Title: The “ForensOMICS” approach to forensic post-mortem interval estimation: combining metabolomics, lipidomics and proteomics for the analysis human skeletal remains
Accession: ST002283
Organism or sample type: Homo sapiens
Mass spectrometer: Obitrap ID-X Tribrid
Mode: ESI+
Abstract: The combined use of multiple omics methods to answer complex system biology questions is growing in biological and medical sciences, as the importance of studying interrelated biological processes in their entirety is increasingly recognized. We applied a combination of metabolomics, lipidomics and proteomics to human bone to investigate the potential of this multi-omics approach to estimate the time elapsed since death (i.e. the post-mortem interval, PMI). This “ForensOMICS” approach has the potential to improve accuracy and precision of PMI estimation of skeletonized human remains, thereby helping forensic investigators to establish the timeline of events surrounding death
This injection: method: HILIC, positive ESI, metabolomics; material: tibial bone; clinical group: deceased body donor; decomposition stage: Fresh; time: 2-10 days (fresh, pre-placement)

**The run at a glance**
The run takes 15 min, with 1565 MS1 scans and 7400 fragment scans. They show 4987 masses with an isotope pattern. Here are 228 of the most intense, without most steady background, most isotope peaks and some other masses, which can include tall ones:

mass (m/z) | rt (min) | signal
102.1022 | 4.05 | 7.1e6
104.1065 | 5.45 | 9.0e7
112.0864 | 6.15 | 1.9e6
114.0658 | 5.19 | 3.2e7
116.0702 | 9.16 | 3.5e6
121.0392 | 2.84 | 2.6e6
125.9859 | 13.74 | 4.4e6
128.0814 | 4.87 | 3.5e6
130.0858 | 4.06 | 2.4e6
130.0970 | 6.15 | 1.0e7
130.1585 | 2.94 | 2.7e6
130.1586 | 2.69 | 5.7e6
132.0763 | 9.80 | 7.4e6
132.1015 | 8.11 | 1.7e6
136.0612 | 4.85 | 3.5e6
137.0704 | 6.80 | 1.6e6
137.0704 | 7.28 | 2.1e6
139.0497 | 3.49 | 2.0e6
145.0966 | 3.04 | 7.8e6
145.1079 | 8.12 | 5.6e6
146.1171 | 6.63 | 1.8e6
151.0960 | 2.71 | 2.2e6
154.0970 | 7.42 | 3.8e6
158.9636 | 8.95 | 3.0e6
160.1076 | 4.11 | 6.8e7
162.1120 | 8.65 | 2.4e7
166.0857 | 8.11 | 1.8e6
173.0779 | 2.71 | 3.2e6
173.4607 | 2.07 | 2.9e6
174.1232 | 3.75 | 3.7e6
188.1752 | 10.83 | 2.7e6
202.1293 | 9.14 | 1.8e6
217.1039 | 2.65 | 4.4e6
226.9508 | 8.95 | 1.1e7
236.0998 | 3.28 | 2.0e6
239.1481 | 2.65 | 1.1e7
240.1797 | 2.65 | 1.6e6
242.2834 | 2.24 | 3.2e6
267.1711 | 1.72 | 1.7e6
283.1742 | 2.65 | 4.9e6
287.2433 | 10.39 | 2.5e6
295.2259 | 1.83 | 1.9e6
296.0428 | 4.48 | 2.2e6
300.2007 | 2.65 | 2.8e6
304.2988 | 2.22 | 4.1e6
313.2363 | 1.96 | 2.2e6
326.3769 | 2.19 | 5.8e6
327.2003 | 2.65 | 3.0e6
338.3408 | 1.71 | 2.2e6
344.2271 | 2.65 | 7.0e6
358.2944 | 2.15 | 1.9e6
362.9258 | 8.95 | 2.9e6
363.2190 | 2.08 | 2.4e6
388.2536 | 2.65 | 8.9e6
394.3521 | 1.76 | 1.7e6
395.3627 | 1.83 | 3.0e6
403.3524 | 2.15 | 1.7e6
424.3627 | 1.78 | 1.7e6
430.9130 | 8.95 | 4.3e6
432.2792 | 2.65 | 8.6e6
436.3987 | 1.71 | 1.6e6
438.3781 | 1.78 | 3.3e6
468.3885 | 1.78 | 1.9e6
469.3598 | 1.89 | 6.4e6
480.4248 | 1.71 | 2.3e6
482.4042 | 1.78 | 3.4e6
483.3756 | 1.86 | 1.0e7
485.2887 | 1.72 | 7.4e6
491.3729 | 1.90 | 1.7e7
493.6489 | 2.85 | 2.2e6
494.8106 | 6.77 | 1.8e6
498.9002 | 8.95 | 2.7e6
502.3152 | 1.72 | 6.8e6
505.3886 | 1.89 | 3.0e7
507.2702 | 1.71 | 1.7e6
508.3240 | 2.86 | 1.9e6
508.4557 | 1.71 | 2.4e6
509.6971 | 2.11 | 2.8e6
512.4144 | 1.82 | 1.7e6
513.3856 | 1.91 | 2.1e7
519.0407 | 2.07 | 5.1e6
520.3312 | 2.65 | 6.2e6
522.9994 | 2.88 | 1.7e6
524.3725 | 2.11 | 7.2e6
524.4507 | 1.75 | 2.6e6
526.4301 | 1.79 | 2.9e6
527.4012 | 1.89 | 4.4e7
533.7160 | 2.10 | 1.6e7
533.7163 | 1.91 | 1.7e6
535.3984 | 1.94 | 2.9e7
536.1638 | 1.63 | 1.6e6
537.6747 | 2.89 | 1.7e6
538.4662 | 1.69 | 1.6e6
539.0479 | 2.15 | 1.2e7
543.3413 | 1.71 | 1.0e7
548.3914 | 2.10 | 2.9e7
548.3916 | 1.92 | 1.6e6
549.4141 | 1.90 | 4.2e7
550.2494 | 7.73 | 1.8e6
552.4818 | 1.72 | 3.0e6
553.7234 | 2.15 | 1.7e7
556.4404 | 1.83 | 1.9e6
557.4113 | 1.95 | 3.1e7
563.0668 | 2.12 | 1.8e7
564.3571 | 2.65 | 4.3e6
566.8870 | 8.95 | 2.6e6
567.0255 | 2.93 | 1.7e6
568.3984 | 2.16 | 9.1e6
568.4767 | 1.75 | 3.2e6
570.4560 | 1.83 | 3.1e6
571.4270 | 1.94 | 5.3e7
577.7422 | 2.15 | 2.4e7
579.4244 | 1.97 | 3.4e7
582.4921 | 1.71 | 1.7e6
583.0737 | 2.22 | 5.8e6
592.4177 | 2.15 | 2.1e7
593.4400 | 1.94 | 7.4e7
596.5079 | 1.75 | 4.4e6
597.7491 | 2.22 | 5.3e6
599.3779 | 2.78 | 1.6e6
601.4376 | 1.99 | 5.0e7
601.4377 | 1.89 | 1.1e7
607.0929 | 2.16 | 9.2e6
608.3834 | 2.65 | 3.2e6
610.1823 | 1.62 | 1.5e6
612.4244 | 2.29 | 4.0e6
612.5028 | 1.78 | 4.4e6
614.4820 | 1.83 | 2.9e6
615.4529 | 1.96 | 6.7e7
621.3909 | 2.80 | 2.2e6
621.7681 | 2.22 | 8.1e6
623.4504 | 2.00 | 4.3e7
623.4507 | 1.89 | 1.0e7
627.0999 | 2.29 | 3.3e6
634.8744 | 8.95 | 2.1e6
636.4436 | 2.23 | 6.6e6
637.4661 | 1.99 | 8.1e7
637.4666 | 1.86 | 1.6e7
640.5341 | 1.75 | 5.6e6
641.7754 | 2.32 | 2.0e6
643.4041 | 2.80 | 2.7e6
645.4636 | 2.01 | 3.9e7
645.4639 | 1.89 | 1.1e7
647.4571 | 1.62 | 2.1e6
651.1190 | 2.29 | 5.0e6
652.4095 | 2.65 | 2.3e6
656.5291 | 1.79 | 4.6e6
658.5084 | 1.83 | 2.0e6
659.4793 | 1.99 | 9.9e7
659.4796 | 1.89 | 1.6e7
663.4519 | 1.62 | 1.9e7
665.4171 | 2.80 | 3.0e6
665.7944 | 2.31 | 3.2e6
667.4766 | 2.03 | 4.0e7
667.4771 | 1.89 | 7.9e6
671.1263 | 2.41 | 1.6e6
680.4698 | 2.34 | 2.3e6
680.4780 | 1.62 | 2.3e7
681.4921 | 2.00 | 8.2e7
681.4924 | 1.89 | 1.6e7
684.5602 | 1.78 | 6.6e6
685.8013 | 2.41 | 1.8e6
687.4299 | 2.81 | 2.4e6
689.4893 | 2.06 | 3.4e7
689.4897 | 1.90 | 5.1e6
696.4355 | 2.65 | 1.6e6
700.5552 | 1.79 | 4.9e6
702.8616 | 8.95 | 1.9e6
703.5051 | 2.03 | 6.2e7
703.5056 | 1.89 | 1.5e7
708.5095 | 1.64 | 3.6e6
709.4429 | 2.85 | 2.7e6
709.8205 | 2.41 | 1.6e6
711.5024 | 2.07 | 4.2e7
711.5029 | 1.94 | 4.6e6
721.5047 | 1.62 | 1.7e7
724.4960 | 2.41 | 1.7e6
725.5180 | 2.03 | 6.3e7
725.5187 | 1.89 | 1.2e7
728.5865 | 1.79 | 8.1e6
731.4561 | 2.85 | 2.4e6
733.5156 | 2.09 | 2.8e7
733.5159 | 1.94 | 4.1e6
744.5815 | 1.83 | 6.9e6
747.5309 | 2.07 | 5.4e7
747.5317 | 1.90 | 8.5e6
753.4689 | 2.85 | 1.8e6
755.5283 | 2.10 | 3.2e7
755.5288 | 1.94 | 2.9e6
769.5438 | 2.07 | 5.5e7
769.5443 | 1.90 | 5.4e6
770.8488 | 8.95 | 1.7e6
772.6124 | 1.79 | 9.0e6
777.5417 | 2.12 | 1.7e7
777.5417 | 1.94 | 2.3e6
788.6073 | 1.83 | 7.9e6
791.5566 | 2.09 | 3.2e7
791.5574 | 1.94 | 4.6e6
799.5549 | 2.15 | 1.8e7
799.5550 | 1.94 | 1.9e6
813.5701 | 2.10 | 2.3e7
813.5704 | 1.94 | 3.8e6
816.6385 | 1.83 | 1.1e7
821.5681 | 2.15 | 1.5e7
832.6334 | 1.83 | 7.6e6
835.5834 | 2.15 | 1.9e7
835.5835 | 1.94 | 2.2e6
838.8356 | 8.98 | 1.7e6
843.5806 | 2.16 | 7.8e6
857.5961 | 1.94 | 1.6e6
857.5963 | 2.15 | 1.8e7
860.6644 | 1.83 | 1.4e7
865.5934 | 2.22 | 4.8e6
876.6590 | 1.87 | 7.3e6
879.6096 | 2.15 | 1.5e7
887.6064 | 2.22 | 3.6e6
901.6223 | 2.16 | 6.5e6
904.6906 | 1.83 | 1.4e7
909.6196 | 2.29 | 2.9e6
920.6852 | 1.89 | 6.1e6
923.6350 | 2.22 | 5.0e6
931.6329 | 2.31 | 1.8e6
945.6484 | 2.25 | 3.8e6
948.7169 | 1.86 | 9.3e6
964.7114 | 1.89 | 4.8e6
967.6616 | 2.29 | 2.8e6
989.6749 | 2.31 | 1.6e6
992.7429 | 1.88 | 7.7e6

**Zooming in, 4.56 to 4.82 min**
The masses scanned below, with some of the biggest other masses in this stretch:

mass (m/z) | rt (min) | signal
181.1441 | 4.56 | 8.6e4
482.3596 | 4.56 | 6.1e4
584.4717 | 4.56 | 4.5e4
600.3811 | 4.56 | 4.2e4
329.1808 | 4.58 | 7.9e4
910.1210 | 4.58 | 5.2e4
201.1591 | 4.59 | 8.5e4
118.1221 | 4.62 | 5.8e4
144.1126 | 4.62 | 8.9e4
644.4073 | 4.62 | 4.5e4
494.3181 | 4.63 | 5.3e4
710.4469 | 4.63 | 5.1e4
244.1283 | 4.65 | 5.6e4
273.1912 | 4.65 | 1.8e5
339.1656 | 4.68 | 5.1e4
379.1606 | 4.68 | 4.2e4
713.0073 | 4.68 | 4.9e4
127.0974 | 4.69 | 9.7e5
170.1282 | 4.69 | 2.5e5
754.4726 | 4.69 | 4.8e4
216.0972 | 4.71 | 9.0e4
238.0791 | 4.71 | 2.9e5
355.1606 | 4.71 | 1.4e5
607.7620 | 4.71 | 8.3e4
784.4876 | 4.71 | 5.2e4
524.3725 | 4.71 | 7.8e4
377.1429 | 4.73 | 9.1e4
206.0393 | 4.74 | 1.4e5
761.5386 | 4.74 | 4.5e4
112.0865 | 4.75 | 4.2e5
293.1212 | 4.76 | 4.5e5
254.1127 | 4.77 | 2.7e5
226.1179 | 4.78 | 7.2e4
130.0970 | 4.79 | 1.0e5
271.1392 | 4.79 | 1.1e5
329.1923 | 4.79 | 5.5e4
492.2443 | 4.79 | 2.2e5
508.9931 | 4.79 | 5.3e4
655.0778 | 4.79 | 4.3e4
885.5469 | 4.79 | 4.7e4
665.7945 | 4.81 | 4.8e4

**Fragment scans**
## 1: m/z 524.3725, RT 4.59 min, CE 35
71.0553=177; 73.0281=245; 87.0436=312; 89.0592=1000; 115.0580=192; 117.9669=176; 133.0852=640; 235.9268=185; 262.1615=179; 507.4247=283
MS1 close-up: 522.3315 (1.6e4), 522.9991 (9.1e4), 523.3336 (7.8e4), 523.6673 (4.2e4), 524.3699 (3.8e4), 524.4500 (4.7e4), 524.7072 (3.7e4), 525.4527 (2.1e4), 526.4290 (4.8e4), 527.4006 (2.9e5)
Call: Formula: undetermined. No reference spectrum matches. The spectrum may be mixed.

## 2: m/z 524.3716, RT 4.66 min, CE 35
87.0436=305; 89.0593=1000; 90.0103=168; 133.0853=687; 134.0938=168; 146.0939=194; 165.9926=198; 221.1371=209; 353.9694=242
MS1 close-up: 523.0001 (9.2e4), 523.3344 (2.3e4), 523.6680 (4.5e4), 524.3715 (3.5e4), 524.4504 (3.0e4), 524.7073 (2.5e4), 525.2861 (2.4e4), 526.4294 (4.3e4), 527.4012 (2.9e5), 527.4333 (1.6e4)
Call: Formula: undetermined. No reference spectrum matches. The spectrum may be mixed.

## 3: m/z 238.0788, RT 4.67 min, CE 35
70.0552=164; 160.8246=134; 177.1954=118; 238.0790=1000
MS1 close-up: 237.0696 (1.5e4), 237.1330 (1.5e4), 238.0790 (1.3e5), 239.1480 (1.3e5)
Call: Ion formula probably C8H13N3NaO4+. This scan alone may not settle the call.

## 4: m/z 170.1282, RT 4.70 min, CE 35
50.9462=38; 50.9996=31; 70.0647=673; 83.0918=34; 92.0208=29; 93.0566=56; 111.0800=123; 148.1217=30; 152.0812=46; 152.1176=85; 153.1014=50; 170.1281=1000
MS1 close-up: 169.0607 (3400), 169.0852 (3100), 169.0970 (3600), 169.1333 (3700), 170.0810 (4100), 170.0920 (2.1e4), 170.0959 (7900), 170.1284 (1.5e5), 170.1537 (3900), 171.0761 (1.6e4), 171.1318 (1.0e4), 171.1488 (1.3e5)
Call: Ion formula C8H16N3O+; adduct and structure open. Estimated probability 0.98.
Fragment ions:
  170.1281 precursor
  153.1014 C8H13N2O+ loss of NH3
  152.1176 C8H14N3+ loss of H2O
  111.0800 C7H11O+ loss of CH5N3
  70.0647 C4H8N+ loss of C4H8N2O

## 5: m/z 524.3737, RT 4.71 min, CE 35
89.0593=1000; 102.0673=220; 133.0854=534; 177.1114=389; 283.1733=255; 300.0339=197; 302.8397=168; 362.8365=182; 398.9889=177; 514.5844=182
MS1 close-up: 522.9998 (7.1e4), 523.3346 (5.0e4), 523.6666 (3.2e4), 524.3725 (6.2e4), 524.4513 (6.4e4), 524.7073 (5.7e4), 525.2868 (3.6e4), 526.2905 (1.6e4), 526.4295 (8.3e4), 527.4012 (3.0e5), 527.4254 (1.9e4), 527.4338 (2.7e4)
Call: Formula: undetermined. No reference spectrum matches. The spectrum may be mixed.

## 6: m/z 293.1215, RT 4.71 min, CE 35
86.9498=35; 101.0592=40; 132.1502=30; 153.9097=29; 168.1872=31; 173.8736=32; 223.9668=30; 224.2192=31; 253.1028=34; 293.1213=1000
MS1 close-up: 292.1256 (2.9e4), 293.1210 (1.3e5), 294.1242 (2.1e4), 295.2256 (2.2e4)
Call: Ion formula probably C11H18N4NaO4+. This scan alone may not settle the call.

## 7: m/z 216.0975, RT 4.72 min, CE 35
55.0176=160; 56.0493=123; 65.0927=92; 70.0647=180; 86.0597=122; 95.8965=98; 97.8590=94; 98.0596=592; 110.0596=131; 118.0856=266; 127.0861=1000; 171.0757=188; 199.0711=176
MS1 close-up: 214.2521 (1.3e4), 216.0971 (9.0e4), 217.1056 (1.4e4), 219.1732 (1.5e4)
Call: Ion C8H14N3O4+, likely [M+H]+ of C8H13N3O4; structure open. Estimated probability 0.85.
Fragment ions:
  199.0711 C8H11N2O4+ loss of NH3
  171.0757 C7H11N2O3+ loss of CH3NO
  127.0861 C6H11N2O+ loss of C2H3NO3
  118.0856 C5H12NO2+ loss of C3H2N2O2
  110.0596 C6H8NO+ loss of C2H6N2O3
  98.0596 C5H8NO+ loss of C3H6N2O3
  86.0597 C4H8NO+ loss of C4H6N2O3
  70.0647 C4H8N+ loss of C4H6N2O4
  56.0493 C3H6N+ loss of C5H8N2O4
  55.0176 C3H3O+ loss of C5H11N3O3

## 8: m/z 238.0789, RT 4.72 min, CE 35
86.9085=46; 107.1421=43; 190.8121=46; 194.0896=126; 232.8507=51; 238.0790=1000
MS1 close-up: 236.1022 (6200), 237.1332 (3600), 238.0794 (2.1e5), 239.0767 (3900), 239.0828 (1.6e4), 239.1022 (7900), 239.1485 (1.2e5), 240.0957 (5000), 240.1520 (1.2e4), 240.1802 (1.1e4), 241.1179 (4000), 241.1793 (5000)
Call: Elutes with scan 7, and the two masses fit one molecule, C8H13N3O4, as [M+H]+ there and [M+Na]+ here. The ion is then C8H13N3NaO4+.

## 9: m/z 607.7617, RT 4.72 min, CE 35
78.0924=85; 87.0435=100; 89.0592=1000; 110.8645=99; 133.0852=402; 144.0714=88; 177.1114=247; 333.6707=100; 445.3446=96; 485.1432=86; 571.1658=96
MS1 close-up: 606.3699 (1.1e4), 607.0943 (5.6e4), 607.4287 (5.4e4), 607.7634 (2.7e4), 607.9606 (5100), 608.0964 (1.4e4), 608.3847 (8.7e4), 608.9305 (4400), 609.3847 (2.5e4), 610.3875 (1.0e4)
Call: Formula: undetermined. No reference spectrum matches. The spectrum may be mixed.

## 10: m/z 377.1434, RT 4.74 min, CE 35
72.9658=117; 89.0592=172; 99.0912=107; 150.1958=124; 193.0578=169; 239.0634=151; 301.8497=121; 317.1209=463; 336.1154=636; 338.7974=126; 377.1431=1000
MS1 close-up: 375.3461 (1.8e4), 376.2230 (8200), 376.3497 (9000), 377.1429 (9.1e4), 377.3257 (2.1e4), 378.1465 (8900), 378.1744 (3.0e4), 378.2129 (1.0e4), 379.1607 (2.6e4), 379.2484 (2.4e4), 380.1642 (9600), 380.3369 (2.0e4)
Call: Mass differences fit C2H4O2 to 317.1209. Formula: undetermined. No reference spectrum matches.

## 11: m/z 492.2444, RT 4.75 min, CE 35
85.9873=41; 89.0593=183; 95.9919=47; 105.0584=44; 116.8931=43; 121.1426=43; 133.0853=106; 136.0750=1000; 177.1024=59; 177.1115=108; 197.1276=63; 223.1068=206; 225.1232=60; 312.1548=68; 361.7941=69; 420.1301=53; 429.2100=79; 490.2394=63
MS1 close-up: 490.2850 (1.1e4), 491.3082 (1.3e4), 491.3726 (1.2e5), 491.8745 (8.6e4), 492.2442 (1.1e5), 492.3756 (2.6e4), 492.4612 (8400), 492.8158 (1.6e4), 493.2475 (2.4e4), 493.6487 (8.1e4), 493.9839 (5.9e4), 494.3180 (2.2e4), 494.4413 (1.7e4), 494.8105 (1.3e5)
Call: Ion formula probably C23H34N5O7+. Estimated probability 0.63. The spectrum may be mixed.
Fragment ions:
  429.2100 C22H29N4O5+ loss of CH5NO2
  312.1548 C14H22N3O5+ loss of C9H12N2O2
  225.1232 C11H17N2O3+
  223.1068 C11H15N2O3+
  197.1276 C10H17N2O2+
  177.1115 C8H17O4+
  136.0750 C8H10NO+
  133.0853 C6H13O3+
  89.0593 C4H9O2+
  85.9873 C2NO3+

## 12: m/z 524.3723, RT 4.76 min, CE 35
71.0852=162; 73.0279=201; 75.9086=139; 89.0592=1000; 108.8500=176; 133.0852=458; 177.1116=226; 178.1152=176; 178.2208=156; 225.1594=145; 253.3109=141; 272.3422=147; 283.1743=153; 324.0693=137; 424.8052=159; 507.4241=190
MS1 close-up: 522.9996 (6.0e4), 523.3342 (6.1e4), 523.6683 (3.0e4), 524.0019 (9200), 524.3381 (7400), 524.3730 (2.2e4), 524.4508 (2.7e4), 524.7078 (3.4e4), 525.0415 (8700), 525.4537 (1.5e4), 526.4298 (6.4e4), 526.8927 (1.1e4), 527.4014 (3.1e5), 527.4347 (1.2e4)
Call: Formula: undetermined. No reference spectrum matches. The spectrum may be mixed.

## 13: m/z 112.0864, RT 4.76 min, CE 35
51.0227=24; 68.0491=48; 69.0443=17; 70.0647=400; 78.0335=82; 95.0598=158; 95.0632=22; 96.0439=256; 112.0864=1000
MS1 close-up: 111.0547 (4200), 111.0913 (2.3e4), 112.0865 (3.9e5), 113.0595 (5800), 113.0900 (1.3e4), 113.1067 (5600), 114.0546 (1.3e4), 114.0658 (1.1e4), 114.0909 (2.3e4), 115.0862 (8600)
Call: Ion C5H10N3+, likely [M+H]+ of C5H9N3; structure open. Estimated probability 0.74.
Ranked candidates for C5H9N3 [M+H]+:
  2,5-dihydropyrrole-1-carboximidamide, N=C(N)N1CC=CC1 (29%)
  5-imino-3,4-dihydro-2H-pyridin-6-amine, N=C1CCCN=C1N (6%)
  something else (65%)
Fragment ions:
  112.0864 precursor
  95.0598 C5H7N2+ loss of NH3
  70.0647 C4H8N+ loss of CH2N2
  69.0443 C3H5N2+ loss of C2H5N
  68.0491 C4H6N+ loss of CH4N2
  51.0227 C4H3+ loss of CH7N3

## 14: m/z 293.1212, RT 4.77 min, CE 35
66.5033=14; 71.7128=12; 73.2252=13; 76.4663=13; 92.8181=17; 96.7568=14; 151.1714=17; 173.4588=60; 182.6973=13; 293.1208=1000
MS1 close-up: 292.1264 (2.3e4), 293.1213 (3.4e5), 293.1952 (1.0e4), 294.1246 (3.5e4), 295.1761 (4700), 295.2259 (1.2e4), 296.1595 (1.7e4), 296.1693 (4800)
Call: Ion formula probably C11H18N4NaO4+. This scan alone may not settle the call.

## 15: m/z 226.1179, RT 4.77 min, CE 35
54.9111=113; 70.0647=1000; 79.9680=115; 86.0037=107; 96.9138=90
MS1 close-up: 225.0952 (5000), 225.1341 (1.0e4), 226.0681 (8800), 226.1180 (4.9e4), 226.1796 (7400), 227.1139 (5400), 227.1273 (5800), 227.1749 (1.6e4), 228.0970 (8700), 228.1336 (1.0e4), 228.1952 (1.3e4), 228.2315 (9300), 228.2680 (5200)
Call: Ion formula probably C10H16N3O3+. Estimated probability 0.70.
Fragment ions:
  70.0647 C4H8N+ loss of C6H8N2O3

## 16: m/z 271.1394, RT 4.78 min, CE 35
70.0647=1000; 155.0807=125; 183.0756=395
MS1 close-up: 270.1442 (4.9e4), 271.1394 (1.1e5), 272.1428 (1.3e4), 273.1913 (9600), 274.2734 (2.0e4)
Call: Ion C11H19N4O4+, likely [M+H]+ of C11H18N4O4; structure open. Estimated probability 0.97. Class: Carboxylic acids and derivatives.
Ranked candidates for C11H18N4O4 [M+H]+:
  CC(NC(=O)C1CCCN1C(=O)CNC=O)C(N)=O (in silico) (11%)
  CC(NC(=O)CNC(=O)C1CCCN1C=O)C(N)=O (in silico) (8%)
  something else (81%)
Fragment ions:
  183.0756 C8H11N2O3+ loss of C3H8N2O
  155.0807 C7H11N2O2+ loss of C4H8N2O2
  70.0647 C4H8N+

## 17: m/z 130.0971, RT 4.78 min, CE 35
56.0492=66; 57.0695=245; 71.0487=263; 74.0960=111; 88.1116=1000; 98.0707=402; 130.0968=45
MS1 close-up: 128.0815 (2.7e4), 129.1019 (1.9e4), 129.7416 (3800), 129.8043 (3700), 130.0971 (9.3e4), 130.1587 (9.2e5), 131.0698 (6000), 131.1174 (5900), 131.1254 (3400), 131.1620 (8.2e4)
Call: Ion C5H12N3O+, likely [M+H]+ of C5H11N3O; structure open. Estimated probability 0.88. The spectrum may be mixed.
Ranked candidates for C5H11N3O [M+H]+:
  5-(methoxymethyl)-4,5-dihydro-1H-imidazol-2-amine, COCC1CN=C(N)N1 (13%)
  1-azido-4-methoxybutane, COCCCCN=[N+]=[N-] (7%)
  something else (80%)
Fragment ions:
  130.0968 precursor
  98.0707 C4H8N3+ loss of CH4O
  74.0960 C4H12N+ loss of CN2O
  71.0487 C4H7O+ loss of CH5N3
  57.0695 C4H9+ loss of CH3N3O
  56.0492 C3H6N+ loss of C2H6N2O

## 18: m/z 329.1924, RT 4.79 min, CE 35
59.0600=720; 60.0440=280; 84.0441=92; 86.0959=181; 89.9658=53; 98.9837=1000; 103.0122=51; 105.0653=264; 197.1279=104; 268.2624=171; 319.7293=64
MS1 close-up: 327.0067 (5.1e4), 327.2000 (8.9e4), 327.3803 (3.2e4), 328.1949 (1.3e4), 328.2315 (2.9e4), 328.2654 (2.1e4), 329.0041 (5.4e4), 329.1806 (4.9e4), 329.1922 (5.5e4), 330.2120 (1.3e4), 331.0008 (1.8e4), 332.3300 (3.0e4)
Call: Formula: undetermined. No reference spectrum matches. The spectrum may be mixed.

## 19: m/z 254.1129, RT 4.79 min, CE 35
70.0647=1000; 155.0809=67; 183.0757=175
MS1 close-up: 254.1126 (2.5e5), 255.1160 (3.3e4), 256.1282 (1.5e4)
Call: Ion formula C11H16N3O4+; adduct and structure open. Estimated probability 0.99. Class: Carboxylic acids and derivatives.
Fragment ions:
  183.0757 C8H11N2O3+ loss of C3H5NO
  155.0809 C7H11N2O2+ loss of C4H5NO2
  70.0647 C4H8N+ loss of C7H8N2O4

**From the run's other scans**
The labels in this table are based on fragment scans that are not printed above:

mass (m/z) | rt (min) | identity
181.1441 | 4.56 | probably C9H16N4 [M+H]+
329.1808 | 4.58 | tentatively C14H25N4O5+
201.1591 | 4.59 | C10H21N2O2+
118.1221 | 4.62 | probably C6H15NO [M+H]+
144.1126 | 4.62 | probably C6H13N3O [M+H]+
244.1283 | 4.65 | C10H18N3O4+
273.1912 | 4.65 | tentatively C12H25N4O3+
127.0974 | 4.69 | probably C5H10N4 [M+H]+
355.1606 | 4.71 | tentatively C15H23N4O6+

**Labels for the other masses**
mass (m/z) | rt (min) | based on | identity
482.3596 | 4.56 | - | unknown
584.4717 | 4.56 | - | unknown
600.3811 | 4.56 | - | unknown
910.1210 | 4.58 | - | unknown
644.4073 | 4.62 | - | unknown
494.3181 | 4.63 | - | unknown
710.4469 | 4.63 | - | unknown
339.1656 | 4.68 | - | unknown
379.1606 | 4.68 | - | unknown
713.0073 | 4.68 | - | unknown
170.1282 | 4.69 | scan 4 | C8H16N3O+
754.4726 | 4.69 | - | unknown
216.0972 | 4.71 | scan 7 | probably C8H13N3O4 [M+H]+
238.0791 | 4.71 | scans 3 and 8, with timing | probably [M+Na]+ of the molecule that gives 216.0972 (C8H13N3O4)
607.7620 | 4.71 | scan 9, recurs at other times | unknown (perhaps background, or a peak's tail)
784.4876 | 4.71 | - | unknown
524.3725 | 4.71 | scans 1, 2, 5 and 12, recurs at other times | unknown (perhaps background, or a peak's tail)
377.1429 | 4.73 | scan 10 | unknown
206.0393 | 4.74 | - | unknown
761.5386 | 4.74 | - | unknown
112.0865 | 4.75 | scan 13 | probably C5H9N3 [M+H]+
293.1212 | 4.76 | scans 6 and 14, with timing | probably [M+Na]+ of the molecule that gives 271.1392 (C11H18N4O4)
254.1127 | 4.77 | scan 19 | C11H16N3O4+
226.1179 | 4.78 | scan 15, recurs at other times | tentatively C10H16N3O3+ (perhaps background, or a peak's tail)
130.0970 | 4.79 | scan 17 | probably C5H11N3O [M+H]+ (the spectrum may be mixed)
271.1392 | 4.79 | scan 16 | probably C11H18N4O4 [M+H]+
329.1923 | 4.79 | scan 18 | unknown
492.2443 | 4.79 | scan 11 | tentatively C23H34N5O7+ (the spectrum may be mixed)
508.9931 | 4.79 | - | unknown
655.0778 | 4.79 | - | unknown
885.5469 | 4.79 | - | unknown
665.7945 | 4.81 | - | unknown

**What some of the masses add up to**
- At 4.71 min, 2 masses probably come from one molecule, C8H13N3O4: 216.0972 [M+H]+ and 238.0791 [M+Na]+.
- At 4.79 min, 2 masses probably come from one molecule, C11H18N4O4: 271.1392 [M+H]+ and 293.1212 [M+Na]+.